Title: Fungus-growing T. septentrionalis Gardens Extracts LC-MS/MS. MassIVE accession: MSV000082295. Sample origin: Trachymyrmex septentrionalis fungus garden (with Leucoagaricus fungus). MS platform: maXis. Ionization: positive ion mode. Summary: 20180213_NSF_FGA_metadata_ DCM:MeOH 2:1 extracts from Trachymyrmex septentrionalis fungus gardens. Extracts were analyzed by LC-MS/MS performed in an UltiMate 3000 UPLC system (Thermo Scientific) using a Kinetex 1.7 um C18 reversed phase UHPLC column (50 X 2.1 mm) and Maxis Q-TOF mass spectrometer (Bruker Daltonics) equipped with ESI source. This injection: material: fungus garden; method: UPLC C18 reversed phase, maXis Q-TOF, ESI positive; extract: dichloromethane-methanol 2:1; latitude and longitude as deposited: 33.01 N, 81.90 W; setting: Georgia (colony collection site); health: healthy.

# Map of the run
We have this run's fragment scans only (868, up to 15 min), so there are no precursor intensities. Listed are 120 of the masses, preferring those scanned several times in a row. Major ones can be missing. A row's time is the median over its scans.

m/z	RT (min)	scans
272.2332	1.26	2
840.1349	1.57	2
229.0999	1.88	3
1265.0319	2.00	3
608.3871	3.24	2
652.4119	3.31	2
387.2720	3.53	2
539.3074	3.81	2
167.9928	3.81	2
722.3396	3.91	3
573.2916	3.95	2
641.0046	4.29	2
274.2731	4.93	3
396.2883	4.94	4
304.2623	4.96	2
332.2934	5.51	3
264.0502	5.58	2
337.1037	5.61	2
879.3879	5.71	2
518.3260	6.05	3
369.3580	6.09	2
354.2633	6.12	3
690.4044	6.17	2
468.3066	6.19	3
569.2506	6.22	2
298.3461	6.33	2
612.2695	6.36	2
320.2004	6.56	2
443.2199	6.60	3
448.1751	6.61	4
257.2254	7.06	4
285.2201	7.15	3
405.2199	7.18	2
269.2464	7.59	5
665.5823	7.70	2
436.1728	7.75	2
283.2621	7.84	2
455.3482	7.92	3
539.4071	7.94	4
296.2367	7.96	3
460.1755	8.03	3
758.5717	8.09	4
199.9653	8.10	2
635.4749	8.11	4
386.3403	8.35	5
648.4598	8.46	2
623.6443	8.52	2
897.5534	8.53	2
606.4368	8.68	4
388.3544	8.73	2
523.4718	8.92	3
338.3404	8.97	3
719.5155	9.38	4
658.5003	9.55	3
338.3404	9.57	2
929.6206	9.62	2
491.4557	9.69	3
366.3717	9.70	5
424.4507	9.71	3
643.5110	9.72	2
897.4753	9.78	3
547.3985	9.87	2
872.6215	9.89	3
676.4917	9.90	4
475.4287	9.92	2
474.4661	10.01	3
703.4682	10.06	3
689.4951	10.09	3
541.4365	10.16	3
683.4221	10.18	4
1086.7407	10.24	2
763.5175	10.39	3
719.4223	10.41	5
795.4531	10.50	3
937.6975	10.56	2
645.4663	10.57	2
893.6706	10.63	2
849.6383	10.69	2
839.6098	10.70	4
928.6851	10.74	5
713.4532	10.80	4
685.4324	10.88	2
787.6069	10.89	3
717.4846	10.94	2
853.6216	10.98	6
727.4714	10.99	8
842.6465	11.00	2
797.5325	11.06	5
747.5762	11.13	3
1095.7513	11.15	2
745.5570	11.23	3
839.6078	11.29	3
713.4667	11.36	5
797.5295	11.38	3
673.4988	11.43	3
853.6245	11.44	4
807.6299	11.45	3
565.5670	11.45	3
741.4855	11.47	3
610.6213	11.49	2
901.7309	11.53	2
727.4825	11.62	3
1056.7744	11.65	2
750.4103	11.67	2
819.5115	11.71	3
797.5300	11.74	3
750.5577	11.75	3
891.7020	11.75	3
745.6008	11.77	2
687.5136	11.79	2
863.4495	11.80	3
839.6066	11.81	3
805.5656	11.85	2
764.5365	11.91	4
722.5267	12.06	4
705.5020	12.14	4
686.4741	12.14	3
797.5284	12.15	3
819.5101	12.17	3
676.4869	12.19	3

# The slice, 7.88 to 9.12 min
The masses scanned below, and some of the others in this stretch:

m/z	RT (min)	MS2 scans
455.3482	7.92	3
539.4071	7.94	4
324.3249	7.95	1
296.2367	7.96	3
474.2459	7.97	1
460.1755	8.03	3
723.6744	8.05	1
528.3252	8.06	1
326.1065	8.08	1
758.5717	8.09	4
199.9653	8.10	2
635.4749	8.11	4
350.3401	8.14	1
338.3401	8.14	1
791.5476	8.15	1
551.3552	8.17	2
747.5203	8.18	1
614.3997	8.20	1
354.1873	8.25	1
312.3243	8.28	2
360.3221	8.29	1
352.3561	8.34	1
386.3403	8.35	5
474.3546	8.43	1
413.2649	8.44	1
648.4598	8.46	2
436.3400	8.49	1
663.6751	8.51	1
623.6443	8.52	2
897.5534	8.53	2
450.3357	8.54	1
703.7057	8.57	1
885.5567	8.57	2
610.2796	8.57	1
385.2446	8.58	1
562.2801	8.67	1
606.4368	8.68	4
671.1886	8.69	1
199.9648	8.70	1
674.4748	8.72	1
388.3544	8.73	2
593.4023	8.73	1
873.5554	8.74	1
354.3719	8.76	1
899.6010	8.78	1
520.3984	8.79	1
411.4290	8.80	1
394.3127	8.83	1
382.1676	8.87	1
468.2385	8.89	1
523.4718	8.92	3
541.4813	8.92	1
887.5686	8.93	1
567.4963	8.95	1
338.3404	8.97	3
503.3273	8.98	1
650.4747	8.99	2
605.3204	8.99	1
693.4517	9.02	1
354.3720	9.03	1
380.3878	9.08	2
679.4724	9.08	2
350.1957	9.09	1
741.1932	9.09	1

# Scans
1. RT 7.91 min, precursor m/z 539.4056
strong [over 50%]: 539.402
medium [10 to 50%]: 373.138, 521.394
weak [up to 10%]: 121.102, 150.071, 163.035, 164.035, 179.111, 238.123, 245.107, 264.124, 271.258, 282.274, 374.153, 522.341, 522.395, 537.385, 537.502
Losses from the precursor: H2O to 521.394. By mass alone: 121.102 C9H13+. Formula: undetermined. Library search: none.

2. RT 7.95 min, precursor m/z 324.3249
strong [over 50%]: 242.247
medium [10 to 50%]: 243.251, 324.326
Ion formula C21H42NO+; adduct and structure open. Confidence 0.99.
Peak formulas, by exact mass: 242.247: C15H32NO+; 324.326: C21H42NO+ (precursor)

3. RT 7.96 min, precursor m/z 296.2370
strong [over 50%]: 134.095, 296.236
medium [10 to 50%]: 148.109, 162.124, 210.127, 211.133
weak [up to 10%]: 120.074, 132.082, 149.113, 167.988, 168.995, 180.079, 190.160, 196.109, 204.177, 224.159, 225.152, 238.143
Ion formula C21H30N+; adduct and structure open. A better scan would help confirm this.

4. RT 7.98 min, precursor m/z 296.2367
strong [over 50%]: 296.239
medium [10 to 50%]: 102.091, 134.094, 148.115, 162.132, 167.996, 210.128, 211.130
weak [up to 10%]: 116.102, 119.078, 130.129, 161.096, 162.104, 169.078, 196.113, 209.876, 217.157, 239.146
Ion formula probably C21H30N+.

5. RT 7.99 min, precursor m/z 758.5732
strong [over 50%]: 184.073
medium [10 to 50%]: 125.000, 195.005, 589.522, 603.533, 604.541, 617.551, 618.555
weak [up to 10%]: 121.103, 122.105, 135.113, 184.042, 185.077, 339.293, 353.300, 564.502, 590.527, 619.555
Ion formula probably C42H81NO8P+. Confidence 0.58. Likely class: Glycerophospholipids.
Peak formulas, by exact mass: 125.000: C2H6O4P+; 184.073: C5H15NO4P+; 195.005: C5H8O6P+; 564.502: C35H66NO4+; 603.533: C39H71O4+; 604.541: C35H75NO4P+; 617.551: C40H73O4+; 618.555: C36H77NO4P+

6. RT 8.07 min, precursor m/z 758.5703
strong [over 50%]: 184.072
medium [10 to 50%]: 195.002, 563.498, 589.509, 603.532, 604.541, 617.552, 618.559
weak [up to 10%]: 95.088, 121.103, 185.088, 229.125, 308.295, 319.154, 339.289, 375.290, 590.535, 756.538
Ion formula C42H81NO8P+; adduct and structure open. Confidence 0.97.
Peak formulas, by exact mass: 121.103: C9H13+; 308.295: C20H38NO+; 339.289: C21H39O3+; 375.290: C24H39O3+; 604.541: C35H75NO4P+; 617.552: C40H73O4+; 618.559: C36H77NO4P+

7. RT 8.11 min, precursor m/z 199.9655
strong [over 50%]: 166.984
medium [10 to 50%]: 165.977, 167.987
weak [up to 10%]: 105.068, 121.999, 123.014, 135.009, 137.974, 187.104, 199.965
Ion formula probably C7H6NS3+. A better scan would help confirm this.

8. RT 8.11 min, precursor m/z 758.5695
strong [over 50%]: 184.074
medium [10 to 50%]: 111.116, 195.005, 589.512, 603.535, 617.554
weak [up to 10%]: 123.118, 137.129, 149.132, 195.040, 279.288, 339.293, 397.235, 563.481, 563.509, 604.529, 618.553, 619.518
Ion formula C42H81NO8P+; adduct and structure open. Confidence 0.97.
Peak formulas, by exact mass: 111.116: C8H15+; 123.118: C9H15+; 149.132: C11H17+; 184.074: C5H15NO4P+; 195.005: C5H8O6P+; 603.535: C39H71O4+; 604.529: C38H70NO4+; 617.554: C40H73O4+

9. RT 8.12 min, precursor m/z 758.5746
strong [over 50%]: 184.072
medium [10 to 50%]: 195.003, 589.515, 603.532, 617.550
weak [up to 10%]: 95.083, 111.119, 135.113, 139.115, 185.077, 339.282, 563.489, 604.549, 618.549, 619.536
Ion formula C42H81NO8P+; adduct and structure open. A better scan would help confirm this. Confidence 0.95.
Peak formulas, by exact mass: 184.072: C5H15NO4P+; 603.532: C39H71O4+; 617.550: C40H73O4+; 618.549: C39H72NO4+

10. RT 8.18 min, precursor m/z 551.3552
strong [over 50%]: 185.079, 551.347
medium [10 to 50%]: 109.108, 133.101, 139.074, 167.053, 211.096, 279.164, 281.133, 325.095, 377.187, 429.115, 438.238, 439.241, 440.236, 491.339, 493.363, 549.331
By mass alone: 133.101 C10H13+. Formula: undetermined. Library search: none.

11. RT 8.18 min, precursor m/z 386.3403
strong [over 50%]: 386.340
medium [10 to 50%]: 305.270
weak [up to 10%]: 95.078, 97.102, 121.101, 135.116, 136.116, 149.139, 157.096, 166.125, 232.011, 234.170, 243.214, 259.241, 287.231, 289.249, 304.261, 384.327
Ion formula probably C26H44NO+. A better scan would help confirm this.

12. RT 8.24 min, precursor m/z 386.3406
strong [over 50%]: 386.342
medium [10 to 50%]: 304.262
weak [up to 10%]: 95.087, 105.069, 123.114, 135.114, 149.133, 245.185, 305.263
Ion formula probably C26H44NO+. Confidence 0.88.
Peak formulas, by exact mass: 105.069: C8H9+; 149.133: C11H17+; 304.262: C20H34NO+; 386.342: C26H44NO+ (precursor)
Ranked candidates for C26H43NO [M+H]+: C=C1CCC2C(CC)(CCC3C(C)(C(=O)NC4CCCCC4)CCCC23C)C1 20%; C=CC1(C)CCC2C(CCC3C(C)(C(=O)NC4CCCCC4)CCCC23C)C1 12%; CC1CCC2C(CCC3C2CCC2(C)C(C(=O)NC4CCCCC4)CCC32)C1 7%; CC(C1CCCCN1)C1CCC2C3CC=C4CC(O)CCC4(C)C3CCC12C 3%; not listed 58%

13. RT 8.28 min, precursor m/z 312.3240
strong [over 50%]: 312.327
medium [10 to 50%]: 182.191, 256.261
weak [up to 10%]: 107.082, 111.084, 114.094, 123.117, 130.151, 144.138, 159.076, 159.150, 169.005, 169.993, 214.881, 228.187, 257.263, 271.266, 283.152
Ion formula probably C20H42NO+.

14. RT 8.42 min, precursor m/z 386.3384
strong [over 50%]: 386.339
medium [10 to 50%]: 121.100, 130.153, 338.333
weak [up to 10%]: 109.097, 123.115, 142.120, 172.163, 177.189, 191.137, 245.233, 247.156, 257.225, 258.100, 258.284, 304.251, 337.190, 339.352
Ion formula probably C26H44NO+. A better scan would help confirm this.

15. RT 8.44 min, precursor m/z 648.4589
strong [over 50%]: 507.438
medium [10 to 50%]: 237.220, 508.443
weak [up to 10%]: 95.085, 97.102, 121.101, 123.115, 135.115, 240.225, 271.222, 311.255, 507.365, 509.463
Level 3: PE 29:1 | C34H66NO8P | [M+H]+. Sum composition; the individual chains are not resolved.
Peak formulas, by exact mass: 95.085: C7H11+; 97.102: C7H13+; 121.101: C9H13+; 237.220: C16H29O+; 507.438: C32H59O4+

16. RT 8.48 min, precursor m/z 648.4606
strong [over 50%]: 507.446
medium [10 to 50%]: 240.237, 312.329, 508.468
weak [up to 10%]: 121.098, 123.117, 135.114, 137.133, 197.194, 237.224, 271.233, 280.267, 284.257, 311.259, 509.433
phosphatidylethanolamine; PE 29:1; C34H66NO8P; [M+H]+. Only the total of carbons and double bonds is known.
Peak formulas, by exact mass: 123.117: C9H15+; 137.133: C10H17+; 284.257: C17H34NO2+; 311.259: C19H35O3+; 312.329: C20H42NO+; 509.433: C28H62O5P+

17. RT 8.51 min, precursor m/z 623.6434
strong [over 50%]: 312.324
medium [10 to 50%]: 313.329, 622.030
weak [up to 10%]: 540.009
Ion formula probably C40H83N2O2+. Confidence 0.79.
Peak formulas, by exact mass: 312.324: C20H42NO+

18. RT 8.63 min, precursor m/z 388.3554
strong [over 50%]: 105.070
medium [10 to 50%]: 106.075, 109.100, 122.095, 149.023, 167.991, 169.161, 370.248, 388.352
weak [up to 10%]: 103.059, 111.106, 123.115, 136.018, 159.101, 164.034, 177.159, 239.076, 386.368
Ion formula C26H46NO+; adduct and structure open. Confidence 0.95. Likely class: Fatty Acyls.
Peak formulas, by exact mass: 105.070: C8H9+

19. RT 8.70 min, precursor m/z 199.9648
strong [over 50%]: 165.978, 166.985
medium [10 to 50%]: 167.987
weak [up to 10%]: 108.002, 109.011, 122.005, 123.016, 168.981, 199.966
Ion C7H6NS3+, likely [M+H]+ of C7H5NS3; structure open. Confidence 0.98.
Peak formulas, by exact mass: 109.011: C6H5S+; 122.005: C6H4NS+; 165.978: C7H4NS2+; 166.985: C7H5NS2+•; 199.966: C7H6NS3+ (precursor)
Ranked candidates for C7H5NS3 [M+H]+: 2-(disulfanyl)-1,3-benzothiazole, SSc1nc2ccccc2s1 29%; not listed 71%

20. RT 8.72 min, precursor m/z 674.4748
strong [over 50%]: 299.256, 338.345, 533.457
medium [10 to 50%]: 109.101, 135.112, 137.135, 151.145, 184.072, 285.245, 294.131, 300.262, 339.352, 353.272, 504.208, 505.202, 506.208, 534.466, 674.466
Ion formula probably C36H69NO8P+. Confidence 0.87.
Peak formulas, by exact mass: 109.101: C8H13+; 184.072: C5H15NO4P+; 285.245: C20H31N+•; 299.256: C18H35O3+; 353.272: C24H35NO+•; 533.457: C34H61O4+; 534.466: C30H65NO4P+

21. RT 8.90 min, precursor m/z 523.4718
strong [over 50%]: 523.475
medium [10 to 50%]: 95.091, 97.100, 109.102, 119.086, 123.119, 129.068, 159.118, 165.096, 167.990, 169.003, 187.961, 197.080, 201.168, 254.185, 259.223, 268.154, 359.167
Ion formula C33H63O4+; adduct and structure open. Another ion of the same compound would help confirm this. Much of the strong signal is not assigned to this ion.

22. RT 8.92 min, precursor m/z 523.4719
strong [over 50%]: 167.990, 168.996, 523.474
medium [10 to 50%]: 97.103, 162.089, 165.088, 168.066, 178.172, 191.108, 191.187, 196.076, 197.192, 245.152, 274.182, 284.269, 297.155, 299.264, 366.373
Ion formula C33H63O4+; adduct and structure open. Another ion of the same compound would help confirm this. Much of the strong signal is not assigned to this ion.

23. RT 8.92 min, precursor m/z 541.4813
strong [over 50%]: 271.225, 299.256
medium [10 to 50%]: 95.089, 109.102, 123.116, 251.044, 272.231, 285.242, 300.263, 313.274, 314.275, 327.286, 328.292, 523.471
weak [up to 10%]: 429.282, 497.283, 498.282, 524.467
Ion C33H65O5+, likely [M+H]+ of C33H64O5; structure open. Confidence 0.71.
Peak formulas, by exact mass: 109.102: C8H13+; 271.225: C16H31O3+; 285.242: C17H33O3+; 299.256: C18H35O3+; 313.274: C19H37O3+; 523.471: C33H63O4+

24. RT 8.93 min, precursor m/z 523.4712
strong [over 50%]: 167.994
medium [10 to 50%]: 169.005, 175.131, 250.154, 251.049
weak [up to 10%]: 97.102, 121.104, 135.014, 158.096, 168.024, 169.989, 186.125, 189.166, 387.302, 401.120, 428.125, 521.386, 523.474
Ion formula probably C33H63O4+. Another ion of the same compound would help confirm this. Much of the strong signal is not assigned to this ion.

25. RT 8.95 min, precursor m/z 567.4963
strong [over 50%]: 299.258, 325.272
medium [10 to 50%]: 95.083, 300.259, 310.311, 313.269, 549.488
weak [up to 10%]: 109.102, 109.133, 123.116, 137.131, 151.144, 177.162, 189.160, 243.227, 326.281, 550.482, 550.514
Ion formula probably C35H67O5+.
Peak formulas, by exact mass: 109.102: C8H13+; 299.258: C18H35O3+; 325.272: C20H37O3+; 549.488: C35H65O4+

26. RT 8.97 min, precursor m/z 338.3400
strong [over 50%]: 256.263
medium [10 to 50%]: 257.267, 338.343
Ion formula C22H44NO+; adduct and structure open. A better scan would help confirm this. Confidence 0.91.
Peak formulas, by exact mass: 256.263: C16H34NO+; 338.343: C22H44NO+ (precursor)

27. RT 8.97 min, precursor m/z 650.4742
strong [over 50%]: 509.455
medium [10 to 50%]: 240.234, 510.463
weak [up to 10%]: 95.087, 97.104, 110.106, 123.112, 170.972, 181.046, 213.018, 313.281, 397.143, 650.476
Lipid: PE 29:0 (C34H68NO8P, [M+H]+).
Peak formulas, by exact mass: 240.234: C15H30NO+; 509.455: C32H61O4+; 650.476: C34H69NO8P+ (precursor)

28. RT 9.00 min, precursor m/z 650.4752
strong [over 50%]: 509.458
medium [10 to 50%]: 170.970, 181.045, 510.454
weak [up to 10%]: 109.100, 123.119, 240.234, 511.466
Fragments are those of a phosphatidylethanolamine. Mass fits PE 29:0, C34H68NO8P, as [M+H]+.
Peak formulas, by exact mass: 109.100: C8H13+; 240.234: C15H30NO+; 509.458: C32H61O4+; 510.454: C31H60NO4+

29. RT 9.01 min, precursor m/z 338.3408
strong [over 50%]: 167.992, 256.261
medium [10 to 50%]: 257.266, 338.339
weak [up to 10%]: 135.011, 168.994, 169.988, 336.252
Ion formula C22H44NO+; adduct and structure open.

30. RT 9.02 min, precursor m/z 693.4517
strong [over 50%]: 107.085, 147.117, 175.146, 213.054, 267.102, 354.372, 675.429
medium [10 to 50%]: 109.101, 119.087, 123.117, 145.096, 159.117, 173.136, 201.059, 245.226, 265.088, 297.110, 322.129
By mass alone: 159.117 C12H15+, 147.117 C11H15+, 123.117 C9H15+, 119.087 C9H11+, 107.085 C8H11+. Formula: undetermined. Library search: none.

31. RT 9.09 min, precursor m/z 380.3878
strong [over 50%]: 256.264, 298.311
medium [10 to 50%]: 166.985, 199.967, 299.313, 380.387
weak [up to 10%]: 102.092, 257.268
Ion C25H50NO+, likely [M+H]+ of C25H49NO; structure open. Confidence 0.77.
Peak formulas, by exact mass: 102.092: C5H12NO+; 256.264: C16H34NO+; 298.311: C19H40NO+; 380.387: C25H50NO+ (precursor)
Ranked candidates for C25H49NO [M+H]+: CCCCCCCCCCCCCCCC(=O)N(C(C)C)C1CCCCC1 (in silico) 16%; not listed 84%

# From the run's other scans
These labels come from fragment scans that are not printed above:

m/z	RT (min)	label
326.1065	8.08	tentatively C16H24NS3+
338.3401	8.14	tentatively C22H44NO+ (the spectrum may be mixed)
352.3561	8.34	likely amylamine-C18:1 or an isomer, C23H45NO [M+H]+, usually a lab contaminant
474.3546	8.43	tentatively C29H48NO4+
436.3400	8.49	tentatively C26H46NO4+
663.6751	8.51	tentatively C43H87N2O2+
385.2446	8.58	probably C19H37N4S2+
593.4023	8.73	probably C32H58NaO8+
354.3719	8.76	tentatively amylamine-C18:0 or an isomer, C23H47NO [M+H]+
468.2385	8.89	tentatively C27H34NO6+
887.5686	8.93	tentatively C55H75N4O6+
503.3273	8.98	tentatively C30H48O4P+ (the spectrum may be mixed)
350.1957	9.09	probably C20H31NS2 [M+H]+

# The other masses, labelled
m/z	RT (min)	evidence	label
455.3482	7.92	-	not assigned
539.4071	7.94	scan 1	not assigned
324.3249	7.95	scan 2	C21H42NO+
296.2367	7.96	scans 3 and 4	probably C21H30N+
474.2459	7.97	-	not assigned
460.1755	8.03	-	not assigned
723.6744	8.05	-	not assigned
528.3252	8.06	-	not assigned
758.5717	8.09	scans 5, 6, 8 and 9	tentatively C42H81NO8P+
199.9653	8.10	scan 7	tentatively C7H6NS3+
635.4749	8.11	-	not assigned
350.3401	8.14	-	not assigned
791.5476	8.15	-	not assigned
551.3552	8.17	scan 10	not assigned
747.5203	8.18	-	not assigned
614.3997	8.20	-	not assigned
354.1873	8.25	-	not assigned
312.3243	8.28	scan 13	tentatively C20H42NO+
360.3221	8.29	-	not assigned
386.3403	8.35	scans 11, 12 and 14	tentatively C26H44NO+
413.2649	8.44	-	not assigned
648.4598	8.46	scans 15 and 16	PE 29:1, C34H66NO8P [M+H]+
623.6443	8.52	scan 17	tentatively C40H83N2O2+
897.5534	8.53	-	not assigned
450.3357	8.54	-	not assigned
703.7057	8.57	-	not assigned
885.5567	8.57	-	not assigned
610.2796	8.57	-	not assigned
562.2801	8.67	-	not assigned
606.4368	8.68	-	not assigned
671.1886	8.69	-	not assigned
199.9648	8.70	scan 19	probably C7H5NS3 [M+H]+
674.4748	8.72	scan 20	tentatively C36H69NO8P+
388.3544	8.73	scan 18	C26H46NO+
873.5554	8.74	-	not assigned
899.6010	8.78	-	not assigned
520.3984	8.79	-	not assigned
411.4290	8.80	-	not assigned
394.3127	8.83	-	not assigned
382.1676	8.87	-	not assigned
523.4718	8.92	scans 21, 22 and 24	probably C33H63O4+ (the spectrum may be mixed)
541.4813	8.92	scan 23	probably C33H64O5 [M+H]+
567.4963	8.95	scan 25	tentatively C35H67O5+
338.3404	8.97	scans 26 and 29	probably C22H44NO+
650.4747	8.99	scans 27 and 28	PE 29:0, C34H68NO8P [M+H]+
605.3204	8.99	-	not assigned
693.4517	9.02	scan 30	not assigned
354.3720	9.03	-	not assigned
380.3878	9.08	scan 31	probably C25H49NO [M+H]+
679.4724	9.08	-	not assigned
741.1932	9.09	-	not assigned